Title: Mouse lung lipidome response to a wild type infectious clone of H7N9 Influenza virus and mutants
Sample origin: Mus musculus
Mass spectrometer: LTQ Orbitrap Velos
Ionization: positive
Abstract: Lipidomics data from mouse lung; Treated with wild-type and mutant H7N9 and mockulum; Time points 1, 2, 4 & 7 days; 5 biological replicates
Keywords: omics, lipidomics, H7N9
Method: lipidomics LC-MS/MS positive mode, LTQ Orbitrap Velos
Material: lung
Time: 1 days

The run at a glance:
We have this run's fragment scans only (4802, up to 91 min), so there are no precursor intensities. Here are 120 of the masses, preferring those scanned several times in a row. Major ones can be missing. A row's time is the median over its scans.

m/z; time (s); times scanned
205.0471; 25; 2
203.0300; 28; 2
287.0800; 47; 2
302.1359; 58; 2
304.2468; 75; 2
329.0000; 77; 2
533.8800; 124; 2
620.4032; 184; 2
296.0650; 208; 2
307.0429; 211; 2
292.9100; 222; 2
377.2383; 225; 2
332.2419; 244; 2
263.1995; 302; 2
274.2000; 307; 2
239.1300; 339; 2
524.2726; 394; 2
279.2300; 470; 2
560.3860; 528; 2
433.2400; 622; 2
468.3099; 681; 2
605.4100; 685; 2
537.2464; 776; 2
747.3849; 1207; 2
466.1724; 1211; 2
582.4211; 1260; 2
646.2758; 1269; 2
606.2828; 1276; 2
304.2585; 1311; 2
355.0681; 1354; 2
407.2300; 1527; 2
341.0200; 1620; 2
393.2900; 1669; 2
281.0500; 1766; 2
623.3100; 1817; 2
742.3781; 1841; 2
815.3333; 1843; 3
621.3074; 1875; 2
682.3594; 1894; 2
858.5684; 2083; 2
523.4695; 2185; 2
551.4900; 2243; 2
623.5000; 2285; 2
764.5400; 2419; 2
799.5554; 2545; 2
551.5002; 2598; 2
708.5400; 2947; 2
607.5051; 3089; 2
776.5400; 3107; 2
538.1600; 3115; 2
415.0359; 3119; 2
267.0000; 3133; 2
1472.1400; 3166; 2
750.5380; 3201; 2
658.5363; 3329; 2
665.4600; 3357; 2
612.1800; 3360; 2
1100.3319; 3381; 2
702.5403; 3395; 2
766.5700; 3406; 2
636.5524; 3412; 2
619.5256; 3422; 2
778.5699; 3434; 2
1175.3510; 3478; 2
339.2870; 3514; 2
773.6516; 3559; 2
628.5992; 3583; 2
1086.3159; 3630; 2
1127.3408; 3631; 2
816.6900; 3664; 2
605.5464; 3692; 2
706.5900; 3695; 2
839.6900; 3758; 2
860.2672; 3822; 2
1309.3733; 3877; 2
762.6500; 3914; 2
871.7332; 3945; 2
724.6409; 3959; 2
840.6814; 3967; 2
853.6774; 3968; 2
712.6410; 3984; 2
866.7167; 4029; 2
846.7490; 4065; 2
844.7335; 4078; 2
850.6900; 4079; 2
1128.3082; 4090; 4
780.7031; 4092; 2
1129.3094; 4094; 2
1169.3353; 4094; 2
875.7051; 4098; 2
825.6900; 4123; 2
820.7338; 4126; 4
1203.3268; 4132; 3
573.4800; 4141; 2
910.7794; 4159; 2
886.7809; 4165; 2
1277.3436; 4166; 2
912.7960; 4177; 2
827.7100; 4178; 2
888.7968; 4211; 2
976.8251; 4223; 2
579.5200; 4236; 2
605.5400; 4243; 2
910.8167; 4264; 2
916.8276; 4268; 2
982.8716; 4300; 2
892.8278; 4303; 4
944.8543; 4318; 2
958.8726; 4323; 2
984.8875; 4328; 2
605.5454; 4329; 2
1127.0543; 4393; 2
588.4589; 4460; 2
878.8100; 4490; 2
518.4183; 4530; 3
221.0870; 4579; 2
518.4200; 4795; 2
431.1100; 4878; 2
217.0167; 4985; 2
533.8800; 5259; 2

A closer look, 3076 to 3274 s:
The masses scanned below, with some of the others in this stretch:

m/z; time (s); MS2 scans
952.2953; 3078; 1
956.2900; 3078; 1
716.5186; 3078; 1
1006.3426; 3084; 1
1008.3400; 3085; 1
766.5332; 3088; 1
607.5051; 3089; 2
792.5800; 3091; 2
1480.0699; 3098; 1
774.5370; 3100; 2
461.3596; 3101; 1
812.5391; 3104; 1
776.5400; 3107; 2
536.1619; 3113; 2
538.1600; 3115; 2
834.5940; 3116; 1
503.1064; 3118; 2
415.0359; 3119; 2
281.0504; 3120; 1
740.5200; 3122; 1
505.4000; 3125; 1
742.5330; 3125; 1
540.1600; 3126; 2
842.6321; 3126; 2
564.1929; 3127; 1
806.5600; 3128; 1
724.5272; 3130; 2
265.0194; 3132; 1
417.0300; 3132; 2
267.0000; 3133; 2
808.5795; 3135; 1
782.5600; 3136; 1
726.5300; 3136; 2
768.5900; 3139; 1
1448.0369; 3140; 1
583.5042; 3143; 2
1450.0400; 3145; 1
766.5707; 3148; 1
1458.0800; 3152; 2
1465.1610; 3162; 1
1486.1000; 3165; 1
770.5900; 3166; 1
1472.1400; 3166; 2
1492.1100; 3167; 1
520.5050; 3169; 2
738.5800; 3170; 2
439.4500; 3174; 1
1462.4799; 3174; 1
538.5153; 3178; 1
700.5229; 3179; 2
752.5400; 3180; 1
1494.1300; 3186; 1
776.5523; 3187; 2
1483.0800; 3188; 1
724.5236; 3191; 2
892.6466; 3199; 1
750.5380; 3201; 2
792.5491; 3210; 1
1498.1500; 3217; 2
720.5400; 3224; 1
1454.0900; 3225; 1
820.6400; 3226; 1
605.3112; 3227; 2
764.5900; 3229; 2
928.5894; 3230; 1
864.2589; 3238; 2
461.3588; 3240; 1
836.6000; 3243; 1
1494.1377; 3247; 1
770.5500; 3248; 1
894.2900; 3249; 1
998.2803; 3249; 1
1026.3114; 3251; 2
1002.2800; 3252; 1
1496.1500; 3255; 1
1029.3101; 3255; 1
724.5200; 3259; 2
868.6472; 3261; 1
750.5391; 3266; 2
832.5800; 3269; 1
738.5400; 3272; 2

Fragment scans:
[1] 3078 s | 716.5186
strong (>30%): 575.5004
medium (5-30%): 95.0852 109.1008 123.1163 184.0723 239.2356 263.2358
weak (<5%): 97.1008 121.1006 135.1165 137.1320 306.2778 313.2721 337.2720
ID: The ion is C39H75NO8P+. Class: Glycerophospholipids.
Peak assignments: m/z 575.5004 C37H67O4+; m/z 306.2778 C20H36NO+; m/z 263.2358 C18H31O+; m/z 239.2356 C16H31O+; m/z 184.0723 C5H15NO4P+; m/z 123.1163 C9H15+; m/z 109.1008 C8H13+; m/z 95.0852 C7H11+

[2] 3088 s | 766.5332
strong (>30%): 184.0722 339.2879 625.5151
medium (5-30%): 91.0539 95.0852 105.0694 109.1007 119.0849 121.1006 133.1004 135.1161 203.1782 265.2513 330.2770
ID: The ion is C43H77NO8P+. Class: Glycerophospholipids.
Peak assignments: m/z 339.2879 C21H39O3+; m/z 330.2770 C22H36NO+; m/z 265.2513 C18H33O+; m/z 203.1782 C15H23+; m/z 184.0722 C5H15NO4P+; m/z 135.1161 C10H15+; m/z 133.1004 C10H13+; m/z 121.1006 C9H13+; m/z 119.0849 C9H11+; m/z 109.1007 C8H13+; m/z 105.0694 C8H9+; m/z 95.0852 C7H11+; m/z 91.0539 C7H7+

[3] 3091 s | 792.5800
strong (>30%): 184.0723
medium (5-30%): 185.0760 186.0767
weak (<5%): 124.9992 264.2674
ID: Likely formula C46H82NO7P ([M+H]+, ion C46H83NO7P+). Class: Glycerophospholipids.
Peak assignments: m/z 184.0723 C5H15NO4P+

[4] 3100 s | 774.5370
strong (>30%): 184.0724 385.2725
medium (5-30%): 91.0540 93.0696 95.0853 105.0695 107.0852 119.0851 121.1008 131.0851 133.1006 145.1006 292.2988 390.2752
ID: The ion is C45H77NO7P+. Class: Glycerophospholipids.
Peak assignments: m/z 390.2752 C20H41NO4P+; m/z 385.2725 C25H37O3+; m/z 292.2988 C20H38N+; m/z 184.0724 C5H15NO4P+; m/z 145.1006 C11H13+; m/z 133.1006 C10H13+; m/z 131.0851 C10H11+; m/z 121.1008 C9H13+; m/z 119.0851 C9H11+; m/z 107.0852 C8H11+; m/z 105.0695 C8H9+; m/z 95.0853 C7H11+; m/z 93.0696 C7H9+; m/z 91.0540 C7H7+

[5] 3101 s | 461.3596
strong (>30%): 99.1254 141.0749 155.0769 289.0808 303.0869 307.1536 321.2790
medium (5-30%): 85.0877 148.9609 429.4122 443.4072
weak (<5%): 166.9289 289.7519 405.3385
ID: Ion formula probably C29H49O4+. A better scan would help confirm this. Much of the strong signal is not assigned to this ion.

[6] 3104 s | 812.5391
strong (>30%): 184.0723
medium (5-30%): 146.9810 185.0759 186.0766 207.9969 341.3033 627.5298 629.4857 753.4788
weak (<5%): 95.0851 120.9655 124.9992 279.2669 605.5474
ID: Lipid PS 38:4 (C44H78NO10P, [M+H]+); chains and positions are not fixed.
Peak assignments: m/z 629.4857 C36H70O6P+; m/z 627.5298 C41H71O4+; m/z 605.5474 C39H73O4+; m/z 341.3033 C21H41O3+; m/z 279.2669 C19H35O+; m/z 184.0723 C5H15NO4P+

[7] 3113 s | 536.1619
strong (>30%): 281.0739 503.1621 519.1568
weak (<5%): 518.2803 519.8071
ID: Likely siloxane background ion. A better scan would help confirm this.

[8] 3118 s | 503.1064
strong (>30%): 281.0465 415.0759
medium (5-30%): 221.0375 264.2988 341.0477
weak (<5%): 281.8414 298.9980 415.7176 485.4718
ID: Likely siloxane background ion. A better scan would help confirm this.

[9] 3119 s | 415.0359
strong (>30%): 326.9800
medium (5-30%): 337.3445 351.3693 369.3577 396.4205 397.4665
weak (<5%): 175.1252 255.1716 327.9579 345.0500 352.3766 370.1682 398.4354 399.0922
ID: Likely inorganic or metal-containing ion. A better scan would help confirm this.

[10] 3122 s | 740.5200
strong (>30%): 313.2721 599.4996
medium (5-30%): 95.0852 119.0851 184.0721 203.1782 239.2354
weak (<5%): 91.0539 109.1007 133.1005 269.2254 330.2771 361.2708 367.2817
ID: The ion is C41H75NO8P+. Class: Glycerophospholipids.
Peak assignments: m/z 599.4996 C39H67O4+; m/z 330.2771 C22H36NO+; m/z 313.2721 C19H37O3+; m/z 239.2354 C16H31O+; m/z 203.1782 C15H23+; m/z 184.0721 C5H15NO4P+; m/z 119.0851 C9H11+; m/z 109.1007 C8H13+; m/z 95.0852 C7H11+

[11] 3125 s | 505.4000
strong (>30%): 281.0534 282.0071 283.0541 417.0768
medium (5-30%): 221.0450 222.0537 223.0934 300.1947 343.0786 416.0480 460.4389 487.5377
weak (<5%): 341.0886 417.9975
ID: Likely siloxane background ion. A better scan would help confirm this.

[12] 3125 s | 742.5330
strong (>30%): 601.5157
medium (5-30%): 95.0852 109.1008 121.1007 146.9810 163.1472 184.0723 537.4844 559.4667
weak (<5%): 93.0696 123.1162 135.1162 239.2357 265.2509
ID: The ion is C41H77NO8P+. Class: Glycerophospholipids.
Peak assignments: m/z 601.5157 C39H69O4+; m/z 537.4844 C34H65O4+; m/z 239.2357 C16H31O+; m/z 184.0723 C5H15NO4P+; m/z 163.1472 C12H19+; m/z 135.1162 C10H15+; m/z 123.1162 C9H15+; m/z 121.1007 C9H13+; m/z 109.1008 C8H13+; m/z 95.0852 C7H11+; m/z 93.0696 C7H9+

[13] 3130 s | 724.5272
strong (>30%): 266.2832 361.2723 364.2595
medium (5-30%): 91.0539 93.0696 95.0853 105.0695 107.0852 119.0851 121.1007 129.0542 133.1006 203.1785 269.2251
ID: The ion is C41H75NO7P+. Class: Glycerophospholipids.
Peak assignments: m/z 364.2595 C18H39NO4P+; m/z 361.2723 C23H37O3+; m/z 269.2251 C20H29+; m/z 266.2832 C18H36N+; m/z 203.1785 C15H23+; m/z 133.1006 C10H13+; m/z 129.0542 C6H9O3+; m/z 121.1007 C9H13+; m/z 119.0851 C9H11+; m/z 107.0852 C8H11+; m/z 105.0695 C8H9+; m/z 95.0853 C7H11+; m/z 93.0696 C7H9+; m/z 91.0539 C7H7+

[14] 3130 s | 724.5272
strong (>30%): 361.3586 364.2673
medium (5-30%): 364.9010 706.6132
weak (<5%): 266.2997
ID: Ion formula probably C41H75NO7P+.

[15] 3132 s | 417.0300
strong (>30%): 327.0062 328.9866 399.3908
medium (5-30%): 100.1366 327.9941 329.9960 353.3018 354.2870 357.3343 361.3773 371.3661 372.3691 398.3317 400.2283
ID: Likely inorganic or metal-containing ion. A better scan would help confirm this.

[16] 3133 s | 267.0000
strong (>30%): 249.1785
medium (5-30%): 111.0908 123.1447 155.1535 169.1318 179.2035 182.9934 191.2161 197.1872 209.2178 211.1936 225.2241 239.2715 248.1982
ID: No confident match or formula.

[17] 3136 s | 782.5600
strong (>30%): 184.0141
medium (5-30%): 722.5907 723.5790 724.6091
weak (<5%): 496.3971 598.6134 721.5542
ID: The ion is C44H81NO8P+. Class: Glycerophospholipids.

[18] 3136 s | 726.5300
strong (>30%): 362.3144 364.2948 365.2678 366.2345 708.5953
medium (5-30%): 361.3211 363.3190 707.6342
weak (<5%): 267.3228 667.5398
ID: Ion formula probably C41H75NO7P+. What was isolated is the M+2 isotope of that ion.

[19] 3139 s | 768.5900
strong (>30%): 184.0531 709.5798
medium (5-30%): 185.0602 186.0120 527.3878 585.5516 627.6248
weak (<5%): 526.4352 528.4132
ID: Ion formula probably C44H83NO7P+. A better scan would help confirm this.

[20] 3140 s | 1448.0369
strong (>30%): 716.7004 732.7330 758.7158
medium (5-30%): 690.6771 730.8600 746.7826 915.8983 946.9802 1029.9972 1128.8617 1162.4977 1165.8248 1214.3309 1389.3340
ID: Ion formula probably C82H149N2O14P2+. Another ion of the same compound would help confirm this. Much of the strong signal is not assigned to this ion.

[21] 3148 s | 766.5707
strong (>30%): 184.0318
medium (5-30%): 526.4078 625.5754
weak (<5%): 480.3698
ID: Ion formula probably C44H81NO7P+. A better scan would help confirm this.

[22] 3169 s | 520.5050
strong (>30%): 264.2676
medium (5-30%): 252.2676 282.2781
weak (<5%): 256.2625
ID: Lipid: Cer 18:1;O2/16:0 (C34H67NO3, [M+H-H2O]+).
Peak assignments: m/z 282.2781 C18H36NO+; m/z 264.2676 C18H34N+; m/z 252.2676 C17H34N+

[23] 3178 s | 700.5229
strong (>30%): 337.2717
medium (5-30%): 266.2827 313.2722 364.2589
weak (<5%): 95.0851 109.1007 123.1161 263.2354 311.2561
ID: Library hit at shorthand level: PE O-34:3 | C39H74NO7P | [M+H]+. Only the total of carbons and double bonds is known. Belongs to ether phosphatidylethanolamine.
Peak assignments: m/z 364.2589 C18H39NO4P+; m/z 337.2717 C21H37O3+; m/z 313.2722 C19H37O3+; m/z 311.2561 C19H35O3+; m/z 266.2827 C18H36N+; m/z 263.2354 C18H31O+; m/z 123.1161 C9H15+; m/z 109.1007 C8H13+; m/z 95.0851 C7H11+

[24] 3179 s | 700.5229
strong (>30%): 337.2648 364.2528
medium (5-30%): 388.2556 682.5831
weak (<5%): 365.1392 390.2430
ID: The ion is C39H75NO7P+. Class: Glycerophospholipids. A better scan would help confirm this.

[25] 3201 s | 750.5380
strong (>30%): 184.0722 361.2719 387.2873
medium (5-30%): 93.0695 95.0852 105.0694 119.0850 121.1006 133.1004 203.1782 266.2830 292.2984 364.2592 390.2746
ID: The ion is C43H77NO7P+. Class: Glycerophospholipids.
Peak assignments: m/z 390.2746 C20H41NO4P+; m/z 387.2873 C25H39O3+; m/z 364.2592 C18H39NO4P+; m/z 361.2719 C23H37O3+; m/z 292.2984 C20H38N+; m/z 266.2830 C18H36N+; m/z 203.1782 C15H23+; m/z 184.0722 C5H15NO4P+; m/z 133.1004 C10H13+; m/z 121.1006 C9H13+; m/z 119.0850 C9H11+; m/z 105.0694 C8H9+; m/z 95.0852 C7H11+; m/z 93.0695 C7H9+

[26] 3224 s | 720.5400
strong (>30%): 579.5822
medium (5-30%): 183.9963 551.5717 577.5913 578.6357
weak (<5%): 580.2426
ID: Ion formula probably C39H77NO8P+. What was isolated is the M+2 isotope of that ion.

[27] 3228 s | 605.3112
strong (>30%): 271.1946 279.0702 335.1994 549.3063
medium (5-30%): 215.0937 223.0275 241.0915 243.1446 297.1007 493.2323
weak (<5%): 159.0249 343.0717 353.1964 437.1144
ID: Likely Bis (2,4-di-tert-butylphenyl) pentaerythritol diphosphite, CC(C)(C)c1ccc(OP2OCC3(CO2)COP(Oc2ccc(C(C)(C)C)cc2C(C)(C)C)OC3)c(C(C)(C)C)c1 (C33H50O6P2, [M+H]+). Class: Benzene and substituted derivatives. A better scan would help confirm this.
Peak assignments: m/z 335.1994 C23H27O2+; m/z 297.1007 C11H23O5P2+; m/z 223.0275 C7H13O4P2+
Possible structures for C33H50O6P2 [M+H]+ (probability): Bis (2,4-di-tert-butylphenyl) pentaerythritol diphosphite, CC(C)(C)c1ccc(OP2OCC3(CO2)COP(Oc2ccc(C(C)(C)C)cc2C(C)(C)C)OC3)c(C(C)(C)C)c1 73%; none of these 27%

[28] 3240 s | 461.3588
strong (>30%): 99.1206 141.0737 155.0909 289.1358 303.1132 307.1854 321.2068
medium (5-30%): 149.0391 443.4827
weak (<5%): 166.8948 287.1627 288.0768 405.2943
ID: Ion formula probably C29H49O4+. A better scan would help confirm this. Much of the strong signal is not assigned to this ion.

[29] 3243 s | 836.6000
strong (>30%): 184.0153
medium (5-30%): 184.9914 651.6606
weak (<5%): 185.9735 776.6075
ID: Ion formula probably C48H85NO8P+. What was isolated is the M+2 isotope of that ion.

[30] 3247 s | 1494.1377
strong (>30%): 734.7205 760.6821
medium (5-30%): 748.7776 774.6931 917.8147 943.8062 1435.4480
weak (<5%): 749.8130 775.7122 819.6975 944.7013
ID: Ion formula probably C80H164N2NaO16P2+. Another ion of the same compound would help confirm this. Much of the strong signal is not assigned to this ion.

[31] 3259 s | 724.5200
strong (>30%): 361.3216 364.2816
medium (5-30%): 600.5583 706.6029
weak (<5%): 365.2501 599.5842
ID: The ion is C41H75NO7P+. Class: Glycerophospholipids. A better scan would help confirm this.
Peak assignments: m/z 364.2816 C22H38NO3+

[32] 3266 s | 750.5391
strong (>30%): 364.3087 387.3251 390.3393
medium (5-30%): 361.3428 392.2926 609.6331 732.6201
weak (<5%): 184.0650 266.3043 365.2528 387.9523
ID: The ion is C43H77NO7P+. Class: Glycerophospholipids. A better scan would help confirm this.
Peak assignments: m/z 387.3251 C26H43O2+

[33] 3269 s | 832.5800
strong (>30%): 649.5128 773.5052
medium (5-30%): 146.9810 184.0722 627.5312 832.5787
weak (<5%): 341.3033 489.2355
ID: Likely formula C46H84NO8P ([M+Na]+, ion C46H84NNaO8P+). Class: Glycerophospholipids.
Peak assignments: m/z 832.5787 C46H84NNaO8P+ (precursor); m/z 773.5052 C43H75NaO8P+ (C3H9N lost); m/z 146.9810 C2H5NaO4P+

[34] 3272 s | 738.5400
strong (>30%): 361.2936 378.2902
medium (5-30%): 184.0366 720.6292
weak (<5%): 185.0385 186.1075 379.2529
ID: Ion formula probably C42H77NO7P+. Class: Glycerophospholipids. A better scan would help confirm this.
Peak assignments: m/z 184.0366 C4H11NO5P+

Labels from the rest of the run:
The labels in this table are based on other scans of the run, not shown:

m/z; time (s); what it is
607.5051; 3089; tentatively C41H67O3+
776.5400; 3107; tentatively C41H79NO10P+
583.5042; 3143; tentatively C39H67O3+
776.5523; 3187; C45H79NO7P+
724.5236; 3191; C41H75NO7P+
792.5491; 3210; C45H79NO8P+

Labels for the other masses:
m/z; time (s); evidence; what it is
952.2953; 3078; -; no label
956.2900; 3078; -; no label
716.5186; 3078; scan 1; C39H75NO8P+
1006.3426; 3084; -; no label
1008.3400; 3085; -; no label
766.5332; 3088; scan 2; C43H77NO8P+
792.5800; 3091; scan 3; probably C46H82NO7P [M+H]+
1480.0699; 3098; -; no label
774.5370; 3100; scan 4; C45H77NO7P+
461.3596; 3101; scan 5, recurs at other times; tentatively C29H49O4+ (the spectrum may be mixed) (perhaps background, or a peak's tail)
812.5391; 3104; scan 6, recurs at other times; PS 38:4, C44H78NO10P [M+H]+ (perhaps background, or a peak's tail)
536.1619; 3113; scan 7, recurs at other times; probably a siloxane background ion (perhaps background, or a peak's tail)
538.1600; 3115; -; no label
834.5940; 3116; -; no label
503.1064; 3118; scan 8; probably a siloxane background ion
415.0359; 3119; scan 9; probably an inorganic or metal-containing ion
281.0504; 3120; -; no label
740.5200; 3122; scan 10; C41H75NO8P+
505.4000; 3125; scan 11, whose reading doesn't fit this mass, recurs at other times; no label (perhaps background, or a peak's tail)
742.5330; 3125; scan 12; C41H77NO8P+
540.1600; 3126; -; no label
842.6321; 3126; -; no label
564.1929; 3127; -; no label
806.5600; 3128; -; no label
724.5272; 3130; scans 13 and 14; C41H75NO7P+
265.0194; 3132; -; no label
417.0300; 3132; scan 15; probably an inorganic or metal-containing ion
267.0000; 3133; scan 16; no label
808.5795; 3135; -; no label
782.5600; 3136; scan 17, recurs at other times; C44H81NO8P+ (perhaps background, or a peak's tail)
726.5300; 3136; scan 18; perhaps an isotope peak of C41H75NO7P+
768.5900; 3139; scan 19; tentatively C44H83NO7P+
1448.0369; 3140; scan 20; tentatively C82H149N2O14P2+ (the spectrum may be mixed)
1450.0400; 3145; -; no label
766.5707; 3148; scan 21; tentatively C44H81NO7P+
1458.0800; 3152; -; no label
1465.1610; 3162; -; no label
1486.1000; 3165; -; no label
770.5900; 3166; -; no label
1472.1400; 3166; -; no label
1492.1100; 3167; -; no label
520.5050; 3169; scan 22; Cer 18:1;O2/16:0, C34H67NO3 [M+H-H2O]+
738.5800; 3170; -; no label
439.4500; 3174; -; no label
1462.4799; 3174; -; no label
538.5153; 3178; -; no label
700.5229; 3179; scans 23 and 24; putatively PE O-34:3, C39H74NO7P [M+H]+
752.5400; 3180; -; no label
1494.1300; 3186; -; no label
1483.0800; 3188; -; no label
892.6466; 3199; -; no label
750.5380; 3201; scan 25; C43H77NO7P+
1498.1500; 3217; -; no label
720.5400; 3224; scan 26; perhaps an isotope peak of C39H77NO8P+
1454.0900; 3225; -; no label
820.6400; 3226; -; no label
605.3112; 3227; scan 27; likely Bis (2,4-di-tert-butylphenyl) pentaerythritol diphosphite, C33H50O6P2 [M+H]+, usually a lab contaminant
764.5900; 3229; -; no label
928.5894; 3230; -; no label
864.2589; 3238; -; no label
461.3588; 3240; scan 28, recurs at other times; tentatively C29H49O4+ (the spectrum may be mixed) (perhaps background, or a peak's tail)
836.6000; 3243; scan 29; perhaps an isotope peak of C48H85NO8P+
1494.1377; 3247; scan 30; tentatively C80H164N2NaO16P2+ (the spectrum may be mixed)
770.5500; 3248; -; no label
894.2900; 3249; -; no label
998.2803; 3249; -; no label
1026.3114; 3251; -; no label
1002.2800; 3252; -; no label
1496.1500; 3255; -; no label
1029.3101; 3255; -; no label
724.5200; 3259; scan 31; probably C41H75NO7P+
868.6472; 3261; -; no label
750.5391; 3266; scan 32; probably C43H77NO7P+
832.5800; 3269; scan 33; probably C46H84NO8P [M+Na]+
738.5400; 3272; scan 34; tentatively C42H77NO7P+